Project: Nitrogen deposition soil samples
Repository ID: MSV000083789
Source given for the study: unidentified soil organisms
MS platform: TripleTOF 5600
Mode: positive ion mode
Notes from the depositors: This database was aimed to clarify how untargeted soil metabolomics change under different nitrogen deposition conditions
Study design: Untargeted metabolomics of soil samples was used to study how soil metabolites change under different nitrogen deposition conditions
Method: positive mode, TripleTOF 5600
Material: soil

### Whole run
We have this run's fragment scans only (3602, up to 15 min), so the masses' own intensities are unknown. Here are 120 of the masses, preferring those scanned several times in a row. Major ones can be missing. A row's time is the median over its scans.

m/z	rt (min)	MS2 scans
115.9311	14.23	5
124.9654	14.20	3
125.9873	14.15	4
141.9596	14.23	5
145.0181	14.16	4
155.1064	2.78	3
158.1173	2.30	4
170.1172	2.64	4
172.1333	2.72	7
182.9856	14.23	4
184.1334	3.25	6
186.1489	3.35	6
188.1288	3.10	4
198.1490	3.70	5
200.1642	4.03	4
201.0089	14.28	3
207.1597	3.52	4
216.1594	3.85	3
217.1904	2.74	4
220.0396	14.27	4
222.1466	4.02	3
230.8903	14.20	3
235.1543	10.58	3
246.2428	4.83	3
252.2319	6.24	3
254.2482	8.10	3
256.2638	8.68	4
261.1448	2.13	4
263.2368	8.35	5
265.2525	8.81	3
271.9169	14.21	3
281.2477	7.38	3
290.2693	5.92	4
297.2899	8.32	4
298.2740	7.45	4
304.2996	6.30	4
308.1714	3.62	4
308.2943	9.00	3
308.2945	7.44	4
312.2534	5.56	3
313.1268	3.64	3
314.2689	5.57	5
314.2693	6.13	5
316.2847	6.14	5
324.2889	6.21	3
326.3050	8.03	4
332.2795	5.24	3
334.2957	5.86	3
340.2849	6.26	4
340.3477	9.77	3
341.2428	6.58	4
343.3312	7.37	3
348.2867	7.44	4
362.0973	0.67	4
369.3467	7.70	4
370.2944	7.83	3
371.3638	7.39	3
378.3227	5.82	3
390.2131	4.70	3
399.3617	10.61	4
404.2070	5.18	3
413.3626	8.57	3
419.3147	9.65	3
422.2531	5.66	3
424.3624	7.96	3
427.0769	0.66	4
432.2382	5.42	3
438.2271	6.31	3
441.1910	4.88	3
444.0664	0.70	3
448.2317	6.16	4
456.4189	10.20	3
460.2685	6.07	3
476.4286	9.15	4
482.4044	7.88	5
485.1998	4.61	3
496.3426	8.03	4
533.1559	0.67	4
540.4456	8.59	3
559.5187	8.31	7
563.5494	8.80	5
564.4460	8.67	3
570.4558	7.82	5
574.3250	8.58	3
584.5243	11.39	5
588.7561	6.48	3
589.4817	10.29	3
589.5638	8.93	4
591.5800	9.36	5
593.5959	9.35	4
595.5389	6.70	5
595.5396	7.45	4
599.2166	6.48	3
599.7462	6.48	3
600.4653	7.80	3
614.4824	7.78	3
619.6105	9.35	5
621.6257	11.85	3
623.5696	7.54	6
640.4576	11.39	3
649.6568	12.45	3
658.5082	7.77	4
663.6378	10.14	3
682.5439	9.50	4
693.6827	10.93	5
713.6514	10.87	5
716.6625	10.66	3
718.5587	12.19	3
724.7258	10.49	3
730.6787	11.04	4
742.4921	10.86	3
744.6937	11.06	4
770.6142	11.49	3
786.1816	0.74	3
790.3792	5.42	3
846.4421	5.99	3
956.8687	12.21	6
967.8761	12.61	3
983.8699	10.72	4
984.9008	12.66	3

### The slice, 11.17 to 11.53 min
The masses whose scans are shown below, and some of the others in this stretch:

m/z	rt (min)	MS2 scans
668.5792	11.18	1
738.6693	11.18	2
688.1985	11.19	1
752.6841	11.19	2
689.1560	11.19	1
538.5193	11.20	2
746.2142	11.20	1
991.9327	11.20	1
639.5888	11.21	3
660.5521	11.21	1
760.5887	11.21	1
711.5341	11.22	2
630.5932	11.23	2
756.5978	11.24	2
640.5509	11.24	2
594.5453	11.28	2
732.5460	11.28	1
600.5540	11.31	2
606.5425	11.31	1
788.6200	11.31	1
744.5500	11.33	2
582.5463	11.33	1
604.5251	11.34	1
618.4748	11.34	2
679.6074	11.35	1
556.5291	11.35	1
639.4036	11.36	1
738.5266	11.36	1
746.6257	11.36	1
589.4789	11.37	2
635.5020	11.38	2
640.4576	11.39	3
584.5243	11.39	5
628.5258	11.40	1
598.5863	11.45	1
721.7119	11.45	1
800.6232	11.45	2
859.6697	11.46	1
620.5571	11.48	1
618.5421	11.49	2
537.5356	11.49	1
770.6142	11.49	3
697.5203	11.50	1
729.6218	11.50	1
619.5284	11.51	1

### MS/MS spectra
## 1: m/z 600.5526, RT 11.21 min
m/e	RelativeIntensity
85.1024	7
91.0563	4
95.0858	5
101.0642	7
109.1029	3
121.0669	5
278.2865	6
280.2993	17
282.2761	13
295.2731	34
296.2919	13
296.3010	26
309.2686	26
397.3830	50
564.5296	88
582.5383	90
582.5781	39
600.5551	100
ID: Best ion formula, uncertain: C36H74NO5+.

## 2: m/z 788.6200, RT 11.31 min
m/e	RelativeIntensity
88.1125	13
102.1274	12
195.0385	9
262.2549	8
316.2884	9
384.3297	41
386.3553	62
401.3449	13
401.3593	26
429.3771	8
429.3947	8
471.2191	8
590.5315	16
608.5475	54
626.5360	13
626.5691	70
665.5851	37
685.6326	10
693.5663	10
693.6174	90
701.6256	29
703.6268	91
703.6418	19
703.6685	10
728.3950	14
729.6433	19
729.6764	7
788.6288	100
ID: Likely the lipid HexCer 38:1;O4 (C44H85NO10, [M+H]+). A better scan would help confirm this.
Peak formulas, by exact mass: 88.1125 = C5H14N+; 102.1274 = C6H16N+; 262.2549 = C18H32N+; 384.3297 = C26H42NO+; 401.3449 = C27H45O2+; 401.3593 = C24H49O4+; 429.3771 = C29H49O2+; 429.3947 = C26H53O4+; 590.5315 = C34H72NO6+; 626.5360 = C37H72NO6+; 626.5691 = C38H76NO5+; 685.6326 = C42H85O6+; 693.5663 = C42H77O7+; 701.6256 = C42H85O7+ (C2HNO3 lost); 788.6288 = C44H86NO10+ precursor

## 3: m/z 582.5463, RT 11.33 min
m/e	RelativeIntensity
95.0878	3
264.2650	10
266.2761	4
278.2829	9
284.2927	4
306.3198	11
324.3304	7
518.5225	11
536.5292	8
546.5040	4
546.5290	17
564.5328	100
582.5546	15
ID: C36H72NO4+; most likely C36H71NO4 as [M+H]+. No structure assigned.
Peak formulas, by exact mass: 278.2829 = C19H36N+; 284.2927 = C18H38NO+; 546.5290 = C36H68NO2+ (2 H2O lost); 564.5328 = C36H70NO3+ (H2O lost)

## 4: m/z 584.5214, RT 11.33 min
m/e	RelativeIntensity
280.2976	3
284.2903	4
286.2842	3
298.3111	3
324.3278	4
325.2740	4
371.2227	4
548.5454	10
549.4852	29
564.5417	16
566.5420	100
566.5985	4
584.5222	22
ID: Composition C35H70NO5+; not identified further. A better scan would help confirm this. Some main peaks are unassigned, so the spectrum may be mixed.

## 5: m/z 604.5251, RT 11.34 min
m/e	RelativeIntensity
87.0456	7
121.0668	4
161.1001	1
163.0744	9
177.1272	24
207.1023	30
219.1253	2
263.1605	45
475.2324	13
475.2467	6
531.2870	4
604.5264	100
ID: Appears at about the same time as scan 3, and together they fit one molecule, C36H71NO4, as [M+H]+ there and [M+Na]+ here. Likely the lipid Cer 36:1;O3 (C36H71NO4, [M+Na]+). This ion alone may not settle the call.
Peak formulas, by exact mass: 87.0456 = C4H7O2+; 177.1272 = C12H17O+; 263.1605 = C14H24NaO3+; 604.5264 = C36H71NNaO4+ precursor

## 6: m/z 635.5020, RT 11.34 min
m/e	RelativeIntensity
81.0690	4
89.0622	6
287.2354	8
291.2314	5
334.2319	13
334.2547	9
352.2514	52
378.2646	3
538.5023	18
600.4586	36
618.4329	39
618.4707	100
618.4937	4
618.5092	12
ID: Best ion formula, uncertain: C34H71N2O6S+.
Peak formulas, by exact mass: 81.0690 = C6H9+; 291.2314 = C19H31O2+; 352.2514 = C17H38NO4S+; 618.4707 = C34H68NO6S+ (NH3 lost)

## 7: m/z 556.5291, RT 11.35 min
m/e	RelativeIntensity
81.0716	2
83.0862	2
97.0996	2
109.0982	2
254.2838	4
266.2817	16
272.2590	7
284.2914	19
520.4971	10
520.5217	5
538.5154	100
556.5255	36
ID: Tentatively the lipid Cer 34:0;O3 (C34H69NO4, [M+H]+). A better scan would help confirm this.
Peak formulas, by exact mass: 272.2590 = C16H34NO2+; 538.5154 = C34H68NO3+ (H2O lost); 556.5255 = C34H70NO4+ precursor

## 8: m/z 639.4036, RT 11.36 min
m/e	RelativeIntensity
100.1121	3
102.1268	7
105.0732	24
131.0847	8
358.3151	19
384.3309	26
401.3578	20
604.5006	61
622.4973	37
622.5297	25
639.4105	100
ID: Small ions: 102.1268 C6H16N+, 100.1121 C6H14N+.

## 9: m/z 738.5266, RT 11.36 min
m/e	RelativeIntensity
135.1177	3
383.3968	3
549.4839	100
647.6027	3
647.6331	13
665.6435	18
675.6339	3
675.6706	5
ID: PG 32:1, C38H73O10P, [M+NH4]+; phosphatidylglycerol (or its isomer BMP) by its class-specific fragments.

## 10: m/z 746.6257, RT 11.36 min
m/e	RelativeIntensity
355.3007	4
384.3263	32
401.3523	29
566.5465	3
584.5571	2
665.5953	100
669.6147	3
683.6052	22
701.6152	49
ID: Candidate ion formulas, none certain: C46H84NO6+, score 0.24.

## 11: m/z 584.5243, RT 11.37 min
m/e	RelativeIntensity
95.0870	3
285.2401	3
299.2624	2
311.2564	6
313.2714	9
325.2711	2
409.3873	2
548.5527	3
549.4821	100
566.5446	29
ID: Composition C35H70NO5+; not identified further. A better scan would help confirm this.

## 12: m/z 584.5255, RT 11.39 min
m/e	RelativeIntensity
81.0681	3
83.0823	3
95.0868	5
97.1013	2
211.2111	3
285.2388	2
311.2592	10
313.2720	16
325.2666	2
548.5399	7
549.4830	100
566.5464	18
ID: C35H70NO5+; most likely C35H66O5 as [M+NH4]+. No structure assigned. Likely class: Glycerolipids.
Peak formulas, by exact mass: 95.0868 = C7H11+; 311.2592 = C19H35O3+; 313.2720 = C19H37O3+; 549.4830 = C35H65O4+ (H2O + NH3 lost)

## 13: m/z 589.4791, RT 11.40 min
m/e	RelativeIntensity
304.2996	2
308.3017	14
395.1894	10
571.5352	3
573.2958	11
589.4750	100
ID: Elutes with scan 12, and the two masses fit one molecule, C35H66O5, as [M+NH4]+ there and [M+Na]+ here. The ion is then C35H66NaO5+.

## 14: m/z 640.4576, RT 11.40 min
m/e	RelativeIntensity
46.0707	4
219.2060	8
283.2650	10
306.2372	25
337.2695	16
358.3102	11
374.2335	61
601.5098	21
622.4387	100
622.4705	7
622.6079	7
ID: Best ion formula, uncertain: C34H67NNaO6S+. This ion alone may not settle the call.

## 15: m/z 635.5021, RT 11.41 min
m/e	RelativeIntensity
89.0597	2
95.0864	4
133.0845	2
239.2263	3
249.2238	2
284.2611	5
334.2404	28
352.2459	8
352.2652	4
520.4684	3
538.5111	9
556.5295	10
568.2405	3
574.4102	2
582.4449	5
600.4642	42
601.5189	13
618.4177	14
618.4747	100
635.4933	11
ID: Best ion formula, uncertain: C34H71N2O6S+.
Peak formulas, by exact mass: 284.2611 = C17H34NO2+; 556.5295 = C34H70NO4+ (HNO2S lost); 600.4642 = C34H66NO5S+ (H2O + NH3 lost); 601.5189 = C34H69N2O6+ (H2S lost); 618.4747 = C34H68NO6S+ (NH3 lost)

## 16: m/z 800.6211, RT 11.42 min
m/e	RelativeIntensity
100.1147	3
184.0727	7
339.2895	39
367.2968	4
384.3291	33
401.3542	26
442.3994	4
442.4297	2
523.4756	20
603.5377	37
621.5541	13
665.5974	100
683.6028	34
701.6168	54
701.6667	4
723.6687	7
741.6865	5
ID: Level 4: C45H86NO10+.
Peak formulas, by exact mass: 339.2895 = C21H39O3+; 367.2968 = C26H39O+; 384.3291 = C26H42NO+; 523.4756 = C33H63O4+; 603.5377 = C39H71O4+

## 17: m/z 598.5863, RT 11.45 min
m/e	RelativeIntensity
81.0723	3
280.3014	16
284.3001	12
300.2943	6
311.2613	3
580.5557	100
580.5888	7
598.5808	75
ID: Candidate ion formulas, none certain: C41H76NO+, score 0.12.

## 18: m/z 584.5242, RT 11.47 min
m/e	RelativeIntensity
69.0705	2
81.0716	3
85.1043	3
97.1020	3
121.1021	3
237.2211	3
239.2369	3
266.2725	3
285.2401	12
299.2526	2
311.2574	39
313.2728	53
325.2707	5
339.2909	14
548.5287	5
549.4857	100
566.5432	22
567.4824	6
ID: Level 3: DG 16:0_16:1 | C35H66O5 | [M+NH4]+.
Peak formulas, by exact mass: 285.2401 = C17H33O3+; 311.2574 = C19H35O3+; 313.2728 = C19H37O3+; 339.2909 = C21H39O3+; 549.4857 = C35H65O4+ (H2O + NH3 lost)

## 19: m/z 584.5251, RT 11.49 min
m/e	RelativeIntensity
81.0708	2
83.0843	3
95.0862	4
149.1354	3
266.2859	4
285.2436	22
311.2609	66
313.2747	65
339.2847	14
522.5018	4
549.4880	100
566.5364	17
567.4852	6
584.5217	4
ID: Composition C35H70NO5+; not identified further. Likely class: Glycerolipids.
Peak formulas, by exact mass: 285.2436 = C17H33O3+; 313.2747 = C19H37O3+; 549.4880 = C35H65O4+ (H2O + NH3 lost); 584.5217 = C35H70NO5+ precursor

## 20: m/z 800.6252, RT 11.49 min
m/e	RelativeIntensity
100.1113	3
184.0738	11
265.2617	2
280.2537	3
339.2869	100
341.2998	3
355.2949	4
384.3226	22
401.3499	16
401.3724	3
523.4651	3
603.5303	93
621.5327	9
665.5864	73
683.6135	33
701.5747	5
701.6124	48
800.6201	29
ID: Precursor ion composition C45H86NO10+; no structure assigned.
Peak formulas, by exact mass: 339.2869 = C21H39O3+; 603.5303 = C39H71O4+; 621.5327 = C35H73O8+; 683.6135 = C42H83O6+; 701.5747 = C44H77O6+; 800.6201 = C45H86NO10+ precursor

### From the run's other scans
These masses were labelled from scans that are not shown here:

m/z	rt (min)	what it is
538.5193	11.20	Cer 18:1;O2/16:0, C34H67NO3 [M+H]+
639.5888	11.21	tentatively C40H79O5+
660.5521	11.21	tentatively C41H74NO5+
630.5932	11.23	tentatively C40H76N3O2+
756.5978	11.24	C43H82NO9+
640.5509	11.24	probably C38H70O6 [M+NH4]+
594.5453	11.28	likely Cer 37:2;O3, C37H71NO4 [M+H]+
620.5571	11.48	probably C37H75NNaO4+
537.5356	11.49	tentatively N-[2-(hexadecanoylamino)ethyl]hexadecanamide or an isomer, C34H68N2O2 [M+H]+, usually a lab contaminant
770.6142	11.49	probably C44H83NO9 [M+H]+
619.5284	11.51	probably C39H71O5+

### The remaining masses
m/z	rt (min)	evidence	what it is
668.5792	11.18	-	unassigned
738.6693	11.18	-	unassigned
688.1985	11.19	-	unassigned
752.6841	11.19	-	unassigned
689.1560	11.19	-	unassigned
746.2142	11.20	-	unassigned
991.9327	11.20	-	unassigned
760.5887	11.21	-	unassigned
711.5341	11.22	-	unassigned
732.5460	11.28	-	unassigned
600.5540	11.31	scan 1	tentatively C36H74NO5+
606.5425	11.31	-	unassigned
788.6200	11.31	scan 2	likely HexCer 38:1;O4, C44H85NO10 [M+H]+
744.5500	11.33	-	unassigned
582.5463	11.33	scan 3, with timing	probably [M+H]+ of the molecule that gives 604.5251 (likely Cer 36:1;O3)
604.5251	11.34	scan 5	likely Cer 36:1;O3, C36H71NO4 [M+Na]+
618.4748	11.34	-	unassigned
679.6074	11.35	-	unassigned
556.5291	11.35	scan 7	tentatively Cer 34:0;O3, C34H69NO4 [M+H]+
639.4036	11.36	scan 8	unassigned
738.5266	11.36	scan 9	PG 32:1 or its isomer BMP, C38H73O10P [M+NH4]+
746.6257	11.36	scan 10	unassigned
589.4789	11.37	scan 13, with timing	probably [M+Na]+ of the molecule that gives 584.5243 (DG 16:0_16:1)
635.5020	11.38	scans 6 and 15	tentatively C34H71N2O6S+
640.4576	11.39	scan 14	tentatively C34H67NNaO6S+
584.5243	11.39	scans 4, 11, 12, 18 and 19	DG 16:0_16:1, C35H66O5 [M+NH4]+
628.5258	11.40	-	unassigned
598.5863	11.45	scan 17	unassigned
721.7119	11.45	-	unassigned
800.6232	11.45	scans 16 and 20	C45H86NO10+
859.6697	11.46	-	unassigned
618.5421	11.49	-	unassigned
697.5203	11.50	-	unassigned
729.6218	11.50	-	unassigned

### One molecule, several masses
- At 11.34 min, 2 masses probably come from one molecule, likely Cer 36:1;O3 (C36H71NO4): 604.5251 [M+Na]+ and 582.5463 [M+H]+.
- At 11.39 min, 2 masses probably come from one molecule, DG 16:0_16:1 (C35H66O5): 584.5243 [M+NH4]+ and 589.4789 [M+Na]+.